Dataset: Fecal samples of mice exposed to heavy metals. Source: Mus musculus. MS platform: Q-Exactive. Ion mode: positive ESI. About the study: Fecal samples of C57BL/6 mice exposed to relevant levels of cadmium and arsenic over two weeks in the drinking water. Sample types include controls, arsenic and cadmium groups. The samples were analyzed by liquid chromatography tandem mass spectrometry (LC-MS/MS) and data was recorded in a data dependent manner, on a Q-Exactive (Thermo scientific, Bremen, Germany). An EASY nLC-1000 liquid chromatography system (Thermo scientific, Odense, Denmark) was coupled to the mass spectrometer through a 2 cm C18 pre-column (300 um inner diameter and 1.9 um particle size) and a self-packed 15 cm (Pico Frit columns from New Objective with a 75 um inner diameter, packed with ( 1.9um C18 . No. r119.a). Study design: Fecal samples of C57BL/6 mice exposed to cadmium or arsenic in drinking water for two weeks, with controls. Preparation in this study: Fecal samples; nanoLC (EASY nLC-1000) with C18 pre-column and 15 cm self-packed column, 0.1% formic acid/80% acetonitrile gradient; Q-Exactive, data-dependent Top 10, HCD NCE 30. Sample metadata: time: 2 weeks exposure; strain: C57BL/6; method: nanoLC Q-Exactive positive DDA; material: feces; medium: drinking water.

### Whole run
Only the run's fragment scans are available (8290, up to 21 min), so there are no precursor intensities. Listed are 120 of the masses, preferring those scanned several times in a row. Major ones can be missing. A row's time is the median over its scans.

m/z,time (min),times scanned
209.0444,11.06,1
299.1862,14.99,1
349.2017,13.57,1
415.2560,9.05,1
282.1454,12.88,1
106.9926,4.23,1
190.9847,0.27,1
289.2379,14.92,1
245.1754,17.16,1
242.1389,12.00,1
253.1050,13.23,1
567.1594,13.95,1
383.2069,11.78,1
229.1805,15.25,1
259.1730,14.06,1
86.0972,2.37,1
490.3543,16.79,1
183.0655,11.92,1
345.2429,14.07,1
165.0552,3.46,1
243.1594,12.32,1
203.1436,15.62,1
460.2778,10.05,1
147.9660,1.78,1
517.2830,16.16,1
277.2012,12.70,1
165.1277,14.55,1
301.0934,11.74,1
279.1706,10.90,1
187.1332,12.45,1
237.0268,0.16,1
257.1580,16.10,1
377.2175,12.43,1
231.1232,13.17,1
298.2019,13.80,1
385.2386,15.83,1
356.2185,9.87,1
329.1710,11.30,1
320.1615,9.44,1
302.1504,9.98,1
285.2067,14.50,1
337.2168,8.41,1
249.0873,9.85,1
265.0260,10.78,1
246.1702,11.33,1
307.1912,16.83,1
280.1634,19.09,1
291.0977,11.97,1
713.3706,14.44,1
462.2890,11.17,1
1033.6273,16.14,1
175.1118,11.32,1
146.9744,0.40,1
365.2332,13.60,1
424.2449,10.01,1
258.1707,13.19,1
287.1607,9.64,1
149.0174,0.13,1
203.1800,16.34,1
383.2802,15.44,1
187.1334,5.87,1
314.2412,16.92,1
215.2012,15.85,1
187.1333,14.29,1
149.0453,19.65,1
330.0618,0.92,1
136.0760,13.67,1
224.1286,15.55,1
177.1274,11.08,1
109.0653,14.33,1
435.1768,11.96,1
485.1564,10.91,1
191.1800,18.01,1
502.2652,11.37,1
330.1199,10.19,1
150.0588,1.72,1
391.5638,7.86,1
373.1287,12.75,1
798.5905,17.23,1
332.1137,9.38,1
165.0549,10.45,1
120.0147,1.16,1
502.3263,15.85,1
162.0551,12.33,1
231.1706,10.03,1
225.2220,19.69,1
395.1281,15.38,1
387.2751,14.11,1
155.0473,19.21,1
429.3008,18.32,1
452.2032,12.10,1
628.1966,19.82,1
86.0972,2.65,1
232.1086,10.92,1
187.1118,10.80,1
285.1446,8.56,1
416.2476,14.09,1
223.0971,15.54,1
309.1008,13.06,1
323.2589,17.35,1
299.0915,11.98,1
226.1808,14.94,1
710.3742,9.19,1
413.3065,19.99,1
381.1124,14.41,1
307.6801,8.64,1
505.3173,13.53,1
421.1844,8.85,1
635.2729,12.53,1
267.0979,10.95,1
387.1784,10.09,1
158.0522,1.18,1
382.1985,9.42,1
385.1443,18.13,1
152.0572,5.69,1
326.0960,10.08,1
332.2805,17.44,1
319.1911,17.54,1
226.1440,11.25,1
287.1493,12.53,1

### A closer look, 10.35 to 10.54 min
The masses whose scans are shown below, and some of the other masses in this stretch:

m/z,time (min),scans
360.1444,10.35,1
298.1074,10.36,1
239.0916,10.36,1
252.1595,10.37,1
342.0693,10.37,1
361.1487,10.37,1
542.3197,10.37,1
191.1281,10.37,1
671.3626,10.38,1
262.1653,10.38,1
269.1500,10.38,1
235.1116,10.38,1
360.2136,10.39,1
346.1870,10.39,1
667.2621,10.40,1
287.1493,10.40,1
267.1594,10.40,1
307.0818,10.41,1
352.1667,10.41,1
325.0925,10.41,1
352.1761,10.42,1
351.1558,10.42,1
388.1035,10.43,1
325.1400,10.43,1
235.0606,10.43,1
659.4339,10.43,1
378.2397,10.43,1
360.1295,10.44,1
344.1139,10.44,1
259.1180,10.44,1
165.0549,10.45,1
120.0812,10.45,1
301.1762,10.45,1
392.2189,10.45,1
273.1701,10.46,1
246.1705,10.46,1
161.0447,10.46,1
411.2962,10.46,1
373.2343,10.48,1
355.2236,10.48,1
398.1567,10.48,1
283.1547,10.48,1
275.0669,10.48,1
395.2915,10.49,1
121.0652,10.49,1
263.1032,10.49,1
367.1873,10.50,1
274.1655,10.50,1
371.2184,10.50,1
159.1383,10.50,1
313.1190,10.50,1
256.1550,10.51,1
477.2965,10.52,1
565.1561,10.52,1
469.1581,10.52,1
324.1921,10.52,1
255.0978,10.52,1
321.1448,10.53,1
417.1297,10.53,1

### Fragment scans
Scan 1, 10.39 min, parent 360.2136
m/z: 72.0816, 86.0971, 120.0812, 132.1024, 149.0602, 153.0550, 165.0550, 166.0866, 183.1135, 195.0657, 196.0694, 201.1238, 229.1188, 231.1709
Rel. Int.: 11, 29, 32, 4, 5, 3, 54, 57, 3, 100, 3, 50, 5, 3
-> Ion C16H30N3O6+, likely [M+H]+ of C16H29N3O6; structure open. This scan alone may not settle the call. Confidence 0.85.
Peaks:
- 72.0816: C4H10N+
- 86.0971: C5H12N+
- 120.0812: C8H10N+
- 149.0602: C9H9O2+
- 165.0550: C9H9O3+
- 166.0866: C9H12NO2+
- 195.0657: C10H11O4+
- 201.1238: C9H17N2O3+
- 229.1188: C10H17N2O4+

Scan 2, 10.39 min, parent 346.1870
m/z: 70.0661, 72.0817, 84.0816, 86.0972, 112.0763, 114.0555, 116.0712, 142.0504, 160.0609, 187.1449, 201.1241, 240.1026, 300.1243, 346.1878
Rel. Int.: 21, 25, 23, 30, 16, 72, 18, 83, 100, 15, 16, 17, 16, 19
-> Small ions: 142.0504 C6H8NO3+, 116.0712 C5H10NO2+, 114.0555 C5H8NO2+, 112.0763 C6H10NO+, 86.0972 C5H12N+, 84.0816 C5H10N+, 72.0817 C4H10N+, 70.0661 C4H8N+.

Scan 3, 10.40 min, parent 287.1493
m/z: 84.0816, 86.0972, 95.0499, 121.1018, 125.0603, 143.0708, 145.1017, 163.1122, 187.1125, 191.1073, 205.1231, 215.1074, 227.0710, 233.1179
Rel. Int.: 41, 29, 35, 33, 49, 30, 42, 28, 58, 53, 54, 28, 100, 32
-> Precursor loses 3 H2O to 233.1179. Small ions: 121.1018 C9H13+, 95.0499 C6H7O+, 86.0972 C5H12N+, 84.0816 C5H10N+.

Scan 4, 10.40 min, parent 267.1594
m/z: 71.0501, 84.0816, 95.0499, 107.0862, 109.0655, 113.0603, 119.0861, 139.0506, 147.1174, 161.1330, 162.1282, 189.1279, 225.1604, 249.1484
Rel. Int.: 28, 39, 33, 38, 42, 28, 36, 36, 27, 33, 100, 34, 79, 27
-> Small ions: 162.1282 C11H16N+, 161.1330 C12H17+, 147.1174 C11H15+, 119.0861 C9H11+, 113.0603 C6H9O2+, 109.0655 C7H9O+, 107.0862 C8H11+, 95.0499 C6H7O+, 84.0816 C5H10N+, 71.0501 C4H7O+.

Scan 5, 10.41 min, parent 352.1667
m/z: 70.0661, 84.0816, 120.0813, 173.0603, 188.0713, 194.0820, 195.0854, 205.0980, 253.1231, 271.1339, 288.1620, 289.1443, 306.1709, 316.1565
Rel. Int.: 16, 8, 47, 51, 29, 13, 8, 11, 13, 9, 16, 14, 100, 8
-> Small ions: 120.0813 C8H10N+, 84.0816 C5H10N+, 70.0661 C4H8N+.

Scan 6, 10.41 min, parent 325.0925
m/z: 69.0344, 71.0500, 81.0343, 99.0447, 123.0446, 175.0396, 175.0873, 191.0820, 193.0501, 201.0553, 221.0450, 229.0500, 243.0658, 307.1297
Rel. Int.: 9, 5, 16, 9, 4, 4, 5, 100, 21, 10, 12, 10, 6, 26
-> Ion formula probably C15H17O8+. This ion alone may not settle the call. Much of the strong signal is not assigned to this ion.

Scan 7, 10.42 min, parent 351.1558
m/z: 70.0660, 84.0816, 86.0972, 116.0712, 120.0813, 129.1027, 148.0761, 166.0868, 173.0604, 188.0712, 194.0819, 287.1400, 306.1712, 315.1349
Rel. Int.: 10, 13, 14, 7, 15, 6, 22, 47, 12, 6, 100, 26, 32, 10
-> Ion C17H23N2O6+, likely [M+H]+ of C17H22N2O6; structure open. Confidence 0.76.
Peaks:
- 70.0660: C4H8N+
- 84.0816: C5H10N+
- 86.0972: C5H12N+
- 116.0712: C5H10NO2+
- 120.0813: C8H10N+
- 129.1027: C6H13N2O+
- 148.0761: C9H10NO+
- 166.0868: C9H12NO2+
- 173.0604: C11H9O2+
- 188.0712: C11H10NO2+
- 194.0819: C10H12NO3+
- 287.1400: C16H19N2O3+ (loss of CH2O2 + H2O)
- 315.1349: C17H19N2O4+ (loss of 2 H2O)

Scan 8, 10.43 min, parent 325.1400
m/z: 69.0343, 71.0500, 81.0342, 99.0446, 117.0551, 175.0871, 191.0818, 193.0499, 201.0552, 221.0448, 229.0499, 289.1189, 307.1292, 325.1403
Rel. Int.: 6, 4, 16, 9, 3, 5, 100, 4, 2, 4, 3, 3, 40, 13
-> Likely Quinoxalinedione + 2Methyl +, Cc1cc2[nH]c(=O)c(=O)n(CC(O)C(O)C(O)CO)c2cc1C (C15H20N2O6, [M+H]+). Confidence 0.84.
Peaks:
- 69.0343: C4H5O+
- 81.0342: C5H5O+
- 99.0446: C5H7O2+
- 175.0871: C10H11N2O+
- 191.0818: C10H11N2O2+ from *n1c(=O)c(=O)[nH]c2cc(C)c(C)cc21
- 193.0499: C10H9O4+
- 307.1292: C15H19N2O5+ (loss of H2O)
- 325.1403: precursor
Structure candidates for C15H20N2O6 [M+H]+, most likely first:
- Quinoxalinedione + 2Methyl +, Cc1cc2[nH]c(=O)c(=O)n(CC(O)C(O)C(O)CO)c2cc1C, p=84%
- none of these, p=16%

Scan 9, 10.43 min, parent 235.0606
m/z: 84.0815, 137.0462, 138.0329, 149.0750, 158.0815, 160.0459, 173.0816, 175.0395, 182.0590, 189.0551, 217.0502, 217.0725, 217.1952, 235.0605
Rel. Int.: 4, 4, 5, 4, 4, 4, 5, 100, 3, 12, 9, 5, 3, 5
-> Ion C12H11O5+, likely [M+H]+ of C12H10O5; structure open. Confidence 0.74.
Peaks:
- 175.0395: C10H7O3+ (loss of C2H4O2)
- 189.0551: C11H9O3+ (loss of CH2O2)
- 217.0502: C12H9O4+ (loss of H2O)
- 235.0605: precursor

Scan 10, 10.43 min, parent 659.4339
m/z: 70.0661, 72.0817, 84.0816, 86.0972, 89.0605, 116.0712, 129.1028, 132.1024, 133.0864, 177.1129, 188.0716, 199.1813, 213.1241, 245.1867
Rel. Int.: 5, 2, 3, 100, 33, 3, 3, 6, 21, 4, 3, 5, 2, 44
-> Small ions: 89.0605 C4H9O2+, 86.0972 C5H12N+.

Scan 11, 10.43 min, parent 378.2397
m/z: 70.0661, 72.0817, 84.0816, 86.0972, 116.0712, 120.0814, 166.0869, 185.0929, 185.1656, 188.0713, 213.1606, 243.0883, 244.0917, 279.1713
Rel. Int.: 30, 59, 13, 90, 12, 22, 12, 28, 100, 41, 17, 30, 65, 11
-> Ion C20H32N3O4+, likely [M+H]+ of C20H31N3O4; structure open. This scan alone may not settle the call. Confidence 0.87.
Peaks:
- 70.0661: C4H8N+
- 72.0817: C4H10N+
- 84.0816: C5H10N+
- 86.0972: C5H12N+
- 116.0712: C5H10NO2+
- 120.0814: C8H10N+
- 166.0869: C9H12NO2+
- 185.0929: C8H13N2O3+
- 185.1656: C10H21N2O+
- 188.0713: C11H10NO2+
- 213.1606: C11H21N2O2+
- 279.1713: C15H23N2O3+ (loss of C5H9NO)

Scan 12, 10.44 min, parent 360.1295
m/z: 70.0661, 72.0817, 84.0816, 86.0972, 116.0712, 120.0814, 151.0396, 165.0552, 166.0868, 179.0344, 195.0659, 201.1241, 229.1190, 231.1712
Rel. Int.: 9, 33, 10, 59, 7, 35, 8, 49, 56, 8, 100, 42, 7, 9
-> Ion formula probably C15H22NO9+. Confidence 0.59.
Peaks:
- 70.0661: C4H8N+
- 72.0817: C4H10N+
- 84.0816: C5H10N+
- 86.0972: C5H12N+
- 116.0712: C5H10NO2+
- 120.0814: C8H10N+
- 151.0396: C8H7O3+
- 165.0552: C9H9O3+
- 166.0868: C9H12NO2+
- 179.0344: C9H7O4+
- 195.0659: C10H11O4+

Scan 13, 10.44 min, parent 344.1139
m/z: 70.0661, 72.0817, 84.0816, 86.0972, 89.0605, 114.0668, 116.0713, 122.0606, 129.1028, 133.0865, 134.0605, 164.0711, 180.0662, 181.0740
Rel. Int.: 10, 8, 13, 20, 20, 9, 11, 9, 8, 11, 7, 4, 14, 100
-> Ion formula probably C18H18NO6+. Confidence 0.61.
Peaks:
- 70.0661: C4H8N+
- 72.0817: C4H10N+
- 84.0816: C5H10N+
- 89.0605: C4H9O2+
- 116.0713: C5H10NO2+
- 122.0606: C7H8NO+
- 134.0605: C8H8NO+
- 164.0711: C9H10NO2+
- 180.0662: C9H10NO3+
- 181.0740: C9H11NO3+•

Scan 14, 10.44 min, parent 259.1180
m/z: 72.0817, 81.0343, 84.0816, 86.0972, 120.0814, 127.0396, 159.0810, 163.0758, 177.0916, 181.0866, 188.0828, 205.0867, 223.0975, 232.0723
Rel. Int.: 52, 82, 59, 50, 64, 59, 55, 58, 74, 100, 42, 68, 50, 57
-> Precursor loses 2 H2O to 223.0975, 3 H2O to 205.0867. Small ions: 120.0814 C8H10N+, 86.0972 C5H12N+, 84.0816 C5H10N+, 81.0343 C5H5O+, 72.0817 C4H10N+.

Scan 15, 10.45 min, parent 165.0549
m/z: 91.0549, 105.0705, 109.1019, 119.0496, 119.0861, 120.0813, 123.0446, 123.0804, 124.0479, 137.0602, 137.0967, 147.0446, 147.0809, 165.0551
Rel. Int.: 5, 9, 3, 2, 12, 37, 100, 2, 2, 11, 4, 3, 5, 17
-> Precursor loses CO to 137.0602, C2H2O to 123.0446. Small ions: 105.0705 C8H9+, 91.0549 C7H7+.

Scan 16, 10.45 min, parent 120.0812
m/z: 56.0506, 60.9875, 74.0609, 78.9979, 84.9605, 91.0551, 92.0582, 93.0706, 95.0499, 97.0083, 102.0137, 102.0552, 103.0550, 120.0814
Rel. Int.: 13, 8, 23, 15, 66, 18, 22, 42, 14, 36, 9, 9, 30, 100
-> Ion formula C8H10N+; adduct and structure open.

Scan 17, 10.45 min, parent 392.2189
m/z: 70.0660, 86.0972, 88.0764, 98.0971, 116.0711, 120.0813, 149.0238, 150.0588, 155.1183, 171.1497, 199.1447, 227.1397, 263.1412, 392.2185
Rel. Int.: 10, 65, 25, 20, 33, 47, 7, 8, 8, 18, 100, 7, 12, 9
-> Ion formula probably C20H30N3O5+. Confidence 0.62.
Peaks:
- 70.0660: C4H8N+
- 86.0972: C5H12N+
- 88.0764: C4H10NO+
- 98.0971: C6H12N+
- 116.0711: C5H10NO2+
- 120.0813: C8H10N+
- 149.0238: C8H5O3+
- 155.1183: C8H15N2O+
- 171.1497: C9H19N2O+
- 199.1447: C10H19N2O2+
- 227.1397: C11H19N2O3+
- 263.1412: C14H19N2O3+
- 392.2185: precursor

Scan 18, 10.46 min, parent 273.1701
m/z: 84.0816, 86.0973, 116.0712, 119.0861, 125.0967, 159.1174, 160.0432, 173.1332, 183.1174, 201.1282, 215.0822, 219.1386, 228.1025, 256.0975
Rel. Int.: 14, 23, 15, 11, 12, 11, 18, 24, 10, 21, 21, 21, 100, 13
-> Precursor loses 3 H2O to 219.1386. Small ions: 86.0973 C5H12N+, 84.0816 C5H10N+.

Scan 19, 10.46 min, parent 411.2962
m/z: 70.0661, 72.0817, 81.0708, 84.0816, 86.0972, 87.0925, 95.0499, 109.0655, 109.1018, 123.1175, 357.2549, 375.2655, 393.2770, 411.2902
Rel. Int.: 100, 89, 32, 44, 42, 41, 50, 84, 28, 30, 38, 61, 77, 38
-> Small ions: 123.1175 C9H15+, 109.1018 C8H13+, 109.0655 C7H9O+, 95.0499 C6H7O+, 87.0925 C4H11N2+, 86.0972 C5H12N+, 84.0816 C5H10N+, 81.0708 C6H9+, 72.0817 C4H10N+, 70.0661 C4H8N+.

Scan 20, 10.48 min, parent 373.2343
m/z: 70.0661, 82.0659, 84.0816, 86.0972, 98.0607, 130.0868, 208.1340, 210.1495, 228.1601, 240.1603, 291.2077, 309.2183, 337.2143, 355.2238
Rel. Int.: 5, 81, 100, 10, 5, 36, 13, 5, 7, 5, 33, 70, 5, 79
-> Ion C18H33N2O6+, likely [M+H]+ of C18H32N2O6; structure open. Confidence 0.94.
Peaks:
- 70.0661: C4H8N+
- 82.0659: C5H8N+
- 84.0816: C5H10N+
- 86.0972: C5H12N+
- 98.0607: C5H8NO+
- 130.0868: C6H12NO2+
- 208.1340: C12H18NO2+
- 210.1495: C12H20NO2+
- 228.1601: C12H22NO3+
- 240.1603: C13H22NO3+
- 291.2077: C17H27N2O2+
- 309.2183: C17H29N2O3+ (loss of CH2O2 + H2O)
- 337.2143: C18H29N2O4+ (loss of 2 H2O)
- 355.2238: C18H31N2O5+ (loss of H2O)

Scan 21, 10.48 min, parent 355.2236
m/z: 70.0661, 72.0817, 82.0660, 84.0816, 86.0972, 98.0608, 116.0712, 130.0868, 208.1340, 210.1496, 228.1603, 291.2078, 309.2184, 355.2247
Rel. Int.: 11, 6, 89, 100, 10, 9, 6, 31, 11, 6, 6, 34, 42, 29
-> Elutes with scan 20, and together they fit one molecule, C18H32N2O6, as [M+H]+ there and [M+H-H2O]+ here. That would make the ion C18H31N2O5+.
Peaks:
- 70.0661: C4H8N+
- 72.0817: C4H10N+
- 82.0660: C5H8N+
- 84.0816: C5H10N+
- 86.0972: C5H12N+
- 98.0608: C5H8NO+
- 116.0712: C5H10NO2+
- 130.0868: C6H12NO2+
- 208.1340: C12H18NO2+
- 210.1496: C12H20NO2+
- 228.1603: C12H22NO3+
- 291.2078: C17H27N2O2+ (loss of CH2O2 + H2O)
- 309.2184: C17H29N2O3+ (loss of CH2O2)
- 355.2247: precursor

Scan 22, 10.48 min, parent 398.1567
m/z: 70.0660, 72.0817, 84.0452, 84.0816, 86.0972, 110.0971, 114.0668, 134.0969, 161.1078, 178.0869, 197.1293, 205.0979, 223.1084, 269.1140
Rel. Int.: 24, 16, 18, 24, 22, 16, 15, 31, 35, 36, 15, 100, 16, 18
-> Ion formula probably C17H24N3O8+. Confidence 0.63.
Peaks:
- 70.0660: C4H8N+
- 72.0817: C4H10N+
- 84.0452: C4H6NO+
- 84.0816: C5H10N+
- 86.0972: C5H12N+
- 110.0971: C7H12N+
- 114.0668: C4H8N3O+
- 134.0969: C9H12N+
- 161.1078: C10H13N2+
- 178.0869: C10H12NO2+
- 197.1293: C10H17N2O2+
- 205.0979: C11H13N2O2+
- 223.1084: C11H15N2O3+
- 269.1140: C12H17N2O5+

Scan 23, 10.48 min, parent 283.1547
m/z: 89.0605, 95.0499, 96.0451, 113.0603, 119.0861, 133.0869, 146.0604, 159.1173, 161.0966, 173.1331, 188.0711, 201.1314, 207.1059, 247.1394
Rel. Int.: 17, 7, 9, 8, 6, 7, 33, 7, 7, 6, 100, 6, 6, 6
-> Ion C15H23O5+, likely [M+H]+ of C15H22O5; structure open. Much of the strong signal is not assigned to this ion.

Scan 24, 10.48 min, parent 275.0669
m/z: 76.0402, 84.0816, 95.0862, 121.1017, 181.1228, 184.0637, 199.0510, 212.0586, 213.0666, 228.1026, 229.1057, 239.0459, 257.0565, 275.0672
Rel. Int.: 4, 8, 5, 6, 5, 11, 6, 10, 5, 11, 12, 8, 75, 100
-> Ion C13H11N2O5+, likely [M+H]+ of C13H10N2O5; structure open. Confidence 0.78.
Peaks:
- 184.0637: C11H8N2O+•
- 199.0510: C11H7N2O2+ (loss of C2H4O3)
- 212.0586: C12H8N2O2+•
- 213.0666: C12H9N2O2+ (loss of CH2O3)
- 239.0459: C13H7N2O3+ (loss of 2 H2O)
- 257.0565: C13H9N2O4+ (loss of H2O)
- 275.0672: precursor

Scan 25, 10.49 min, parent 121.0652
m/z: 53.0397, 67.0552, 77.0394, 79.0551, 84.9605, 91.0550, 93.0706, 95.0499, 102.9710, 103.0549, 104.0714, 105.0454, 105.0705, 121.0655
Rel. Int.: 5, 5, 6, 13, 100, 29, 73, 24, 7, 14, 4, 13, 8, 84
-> Ion formula C8H9O+; adduct and structure open. Confidence 1.00.
Peaks:
- 53.0397: C4H5+ (loss of C4H4O)
- 67.0552: C5H7+ (loss of C3H2O)
- 77.0394: C6H5+ (loss of C2H4O)
- 79.0551: C6H7+ (loss of C2H2O)
- 91.0550: C7H7+ (loss of CH2O)
- 93.0706: C7H9+ (loss of CO)
- 95.0499: C6H7O+ (loss of C2H2)
- 103.0549: C8H7+ (loss of H2O)
- 121.0655: precursor

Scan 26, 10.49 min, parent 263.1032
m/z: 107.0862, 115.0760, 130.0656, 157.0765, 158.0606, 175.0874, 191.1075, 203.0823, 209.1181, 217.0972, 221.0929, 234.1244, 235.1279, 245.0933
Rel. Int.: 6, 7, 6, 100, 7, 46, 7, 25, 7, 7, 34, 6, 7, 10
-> Ion C13H15N2O4+, likely [M+H]+ of C13H14N2O4; structure open. Confidence 0.95. Class: Indoles and derivatives.
Peaks:
- 107.0862: C8H11+
- 115.0760: C6H11O2+
- 130.0656: C9H8N+
- 157.0765: C10H9N2+
- 158.0606: C10H8NO+
- 175.0874: C10H11N2O+ (loss of C3H4O3)
- 191.1075: C12H15O2+ (loss of CN2O2)
- 203.0823: C11H11N2O2+ (loss of C2H4O2)
- 221.0929: C11H13N2O3+ (loss of C2H2O)
- 245.0933: C13H13N2O3+ (loss of H2O)
Structure candidates for C13H14N2O4 [M+H]+, most likely first:
- CC(=O)N1C(C(=O)O)CC2(O)c3ccccc3NC12, p=40%
- 2-acetamido-3-(2-oxo-1,3-dihydroindol-3-yl)propanoic acid, CC(=O)NC(CC1C(=O)Nc2ccccc21)C(=O)O, p=16%
- none of these, p=44%

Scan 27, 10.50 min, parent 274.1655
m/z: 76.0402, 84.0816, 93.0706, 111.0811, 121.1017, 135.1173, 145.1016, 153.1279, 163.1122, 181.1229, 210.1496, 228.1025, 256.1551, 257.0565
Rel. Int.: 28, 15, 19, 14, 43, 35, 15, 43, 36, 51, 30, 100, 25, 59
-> Ion C13H24NO5+, likely [M+H]+ of C13H23NO5; structure open. Confidence 0.88. Class: Carboxylic acids and derivatives.
Peaks:
- 76.0402: C2H6NO2+
- 84.0816: C5H10N+
- 93.0706: C7H9+
- 111.0811: C7H11O+
- 121.1017: C9H13+
- 135.1173: C10H15+
- 145.1016: C11H13+
- 153.1279: C10H17O+
- 163.1122: C11H15O+
- 181.1229: C11H17O2+ (loss of C2H7NO3)
- 210.1496: C12H20NO2+ (loss of CH2O2 + H2O)
- 256.1551: C13H22NO4+ (loss of H2O)

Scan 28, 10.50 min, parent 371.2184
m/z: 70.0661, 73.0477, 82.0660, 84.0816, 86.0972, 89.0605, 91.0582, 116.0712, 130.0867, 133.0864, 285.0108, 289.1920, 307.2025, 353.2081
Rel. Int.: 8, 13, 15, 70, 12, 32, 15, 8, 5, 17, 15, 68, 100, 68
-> Ion formula probably C18H31N2O6+. Confidence 0.77.
Peaks:
- 70.0661: C4H8N+
- 82.0660: C5H8N+
- 84.0816: C5H10N+
- 86.0972: C5H12N+
- 89.0605: C4H9O2+
- 116.0712: C5H10NO2+
- 130.0867: C6H12NO2+
- 133.0864: C6H13O3+
- 289.1920: C17H25N2O2+
- 307.2025: C17H27N2O3+ (loss of CH2O2 + H2O)
- 353.2081: C18H29N2O5+ (loss of H2O)

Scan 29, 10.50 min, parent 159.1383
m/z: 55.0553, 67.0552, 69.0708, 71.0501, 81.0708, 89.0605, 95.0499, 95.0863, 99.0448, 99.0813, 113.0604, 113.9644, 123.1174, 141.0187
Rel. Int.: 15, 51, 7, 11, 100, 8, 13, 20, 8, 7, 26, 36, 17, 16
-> Ion C9H19O2+, likely [M+H]+ of C9H18O2; structure open. Confidence 0.96.
Peaks:
- 55.0553: C4H7+
- 67.0552: C5H7+
- 69.0708: C5H9+ (loss of C4H10O2)
- 71.0501: C4H7O+ (loss of C5H12O)
- 81.0708: C6H9+
- 95.0863: C7H11+
- 99.0813: C6H11O+ (loss of C3H8O)
- 123.1174: C9H15+ (loss of 2 H2O)

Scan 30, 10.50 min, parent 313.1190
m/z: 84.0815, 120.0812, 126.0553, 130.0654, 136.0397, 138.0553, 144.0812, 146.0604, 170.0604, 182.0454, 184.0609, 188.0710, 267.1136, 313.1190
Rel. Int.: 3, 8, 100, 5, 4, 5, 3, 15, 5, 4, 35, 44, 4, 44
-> Tentatively Calipyridone C, Cc1cc(O)cc(=O)n1C(Cc1c[nH]c2ccccc12)C(=O)O or a related isomer (C17H16N2O4, [M+H]+). Confidence 0.52.
Peaks:
- 120.0812: C8H10N+
- 126.0553: C6H8NO2+
- 130.0654: C9H8N+
- 136.0397: C7H6NO2+
- 138.0553: C7H8NO2+
- 146.0604: C9H8NO+
- 170.0604: C11H8NO+
- 184.0609: C8H10NO4+
- 188.0710: C11H10NO2+
- 313.1190: precursor
Structure candidates for C17H16N2O4 [M+H]+, most likely first:
- Calipyridone C, Cc1cc(O)cc(=O)n1C(Cc1c[nH]c2ccccc12)C(=O)O, p=32%
- 2-(2,6-dihydroxyanilino)-3-(1H-indol-3-yl)propanoic acid, O=C(O)C(Cc1c[nH]c2ccccc12)Nc1c(O)cccc1O, p=3%
- none of these, p=65%

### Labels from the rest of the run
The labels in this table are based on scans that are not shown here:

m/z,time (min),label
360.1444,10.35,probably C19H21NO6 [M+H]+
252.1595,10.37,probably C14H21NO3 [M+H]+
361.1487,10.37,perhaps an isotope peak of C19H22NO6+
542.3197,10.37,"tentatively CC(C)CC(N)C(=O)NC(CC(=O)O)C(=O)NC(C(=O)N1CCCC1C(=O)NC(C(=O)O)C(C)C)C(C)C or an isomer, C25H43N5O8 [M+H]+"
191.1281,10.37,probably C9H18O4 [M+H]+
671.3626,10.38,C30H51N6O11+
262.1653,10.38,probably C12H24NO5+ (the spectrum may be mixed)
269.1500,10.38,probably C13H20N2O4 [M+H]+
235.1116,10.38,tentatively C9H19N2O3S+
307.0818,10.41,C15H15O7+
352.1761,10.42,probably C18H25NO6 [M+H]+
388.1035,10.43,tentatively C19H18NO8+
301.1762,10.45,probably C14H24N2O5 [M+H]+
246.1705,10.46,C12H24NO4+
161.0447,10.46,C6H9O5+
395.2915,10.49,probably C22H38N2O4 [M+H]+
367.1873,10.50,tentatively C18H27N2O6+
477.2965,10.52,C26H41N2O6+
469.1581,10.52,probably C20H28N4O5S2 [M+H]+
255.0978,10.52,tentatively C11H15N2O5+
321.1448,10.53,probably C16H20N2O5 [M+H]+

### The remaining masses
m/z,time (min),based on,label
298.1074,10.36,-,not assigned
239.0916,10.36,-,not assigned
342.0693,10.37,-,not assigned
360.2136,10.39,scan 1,probably C16H29N3O6 [M+H]+
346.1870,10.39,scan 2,not assigned
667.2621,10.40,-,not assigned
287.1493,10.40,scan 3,not assigned
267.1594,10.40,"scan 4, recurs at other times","not assigned (perhaps background, or a peak's tail)"
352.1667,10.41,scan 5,not assigned
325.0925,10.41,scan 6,tentatively C15H17O8+ (the spectrum may be mixed)
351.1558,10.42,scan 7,probably C17H22N2O6 [M+H]+
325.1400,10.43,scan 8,"likely Quinoxalinedione + 2Methyl +, C15H20N2O6 [M+H]+"
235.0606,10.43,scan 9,probably C12H10O5 [M+H]+
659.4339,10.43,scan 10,not assigned
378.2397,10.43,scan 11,probably C20H31N3O4 [M+H]+
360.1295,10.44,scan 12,tentatively C15H22NO9+
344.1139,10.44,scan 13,tentatively C18H18NO6+
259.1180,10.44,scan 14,not assigned
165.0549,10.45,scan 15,not assigned
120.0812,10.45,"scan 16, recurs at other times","probably C8H10N+ (perhaps background, or a peak's tail)"
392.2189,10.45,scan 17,tentatively C20H30N3O5+
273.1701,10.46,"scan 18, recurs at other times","not assigned (perhaps background, or a peak's tail)"
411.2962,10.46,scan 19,not assigned
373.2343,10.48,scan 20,probably C18H32N2O6 [M+H]+
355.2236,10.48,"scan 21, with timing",probably [M+H-H2O]+ of the molecule that gives 373.2343 (C18H32N2O6)
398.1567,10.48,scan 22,tentatively C17H24N3O8+
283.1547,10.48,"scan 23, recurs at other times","probably C15H22O5 [M+H]+ (the spectrum may be mixed) (perhaps background, or a peak's tail)"
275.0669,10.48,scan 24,probably C13H10N2O5 [M+H]+
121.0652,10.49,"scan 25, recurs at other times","C8H9O+ (perhaps background, or a peak's tail)"
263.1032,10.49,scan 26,probably C13H14N2O4 [M+H]+
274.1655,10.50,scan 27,probably C13H23NO5 [M+H]+
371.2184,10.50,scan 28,tentatively C18H31N2O6+
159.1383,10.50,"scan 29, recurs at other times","probably C9H18O2 [M+H]+ (perhaps background, or a peak's tail)"
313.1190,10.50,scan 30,"tentatively Calipyridone C or an isomer, C17H16N2O4 [M+H]+"
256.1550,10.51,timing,probably [M+H-H2O]+ of the molecule that gives 274.1655 (C13H23NO5)
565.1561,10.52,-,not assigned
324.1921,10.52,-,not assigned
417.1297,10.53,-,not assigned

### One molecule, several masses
- At 10.48 min, 2 masses probably come from one molecule, C18H32N2O6: 373.2343 [M+H]+ and 355.2236 [M+H-H2O]+.
- At 10.50 min, 2 masses probably come from one molecule, C13H23NO5: 274.1655 [M+H]+ and 256.1550 [M+H-H2O]+.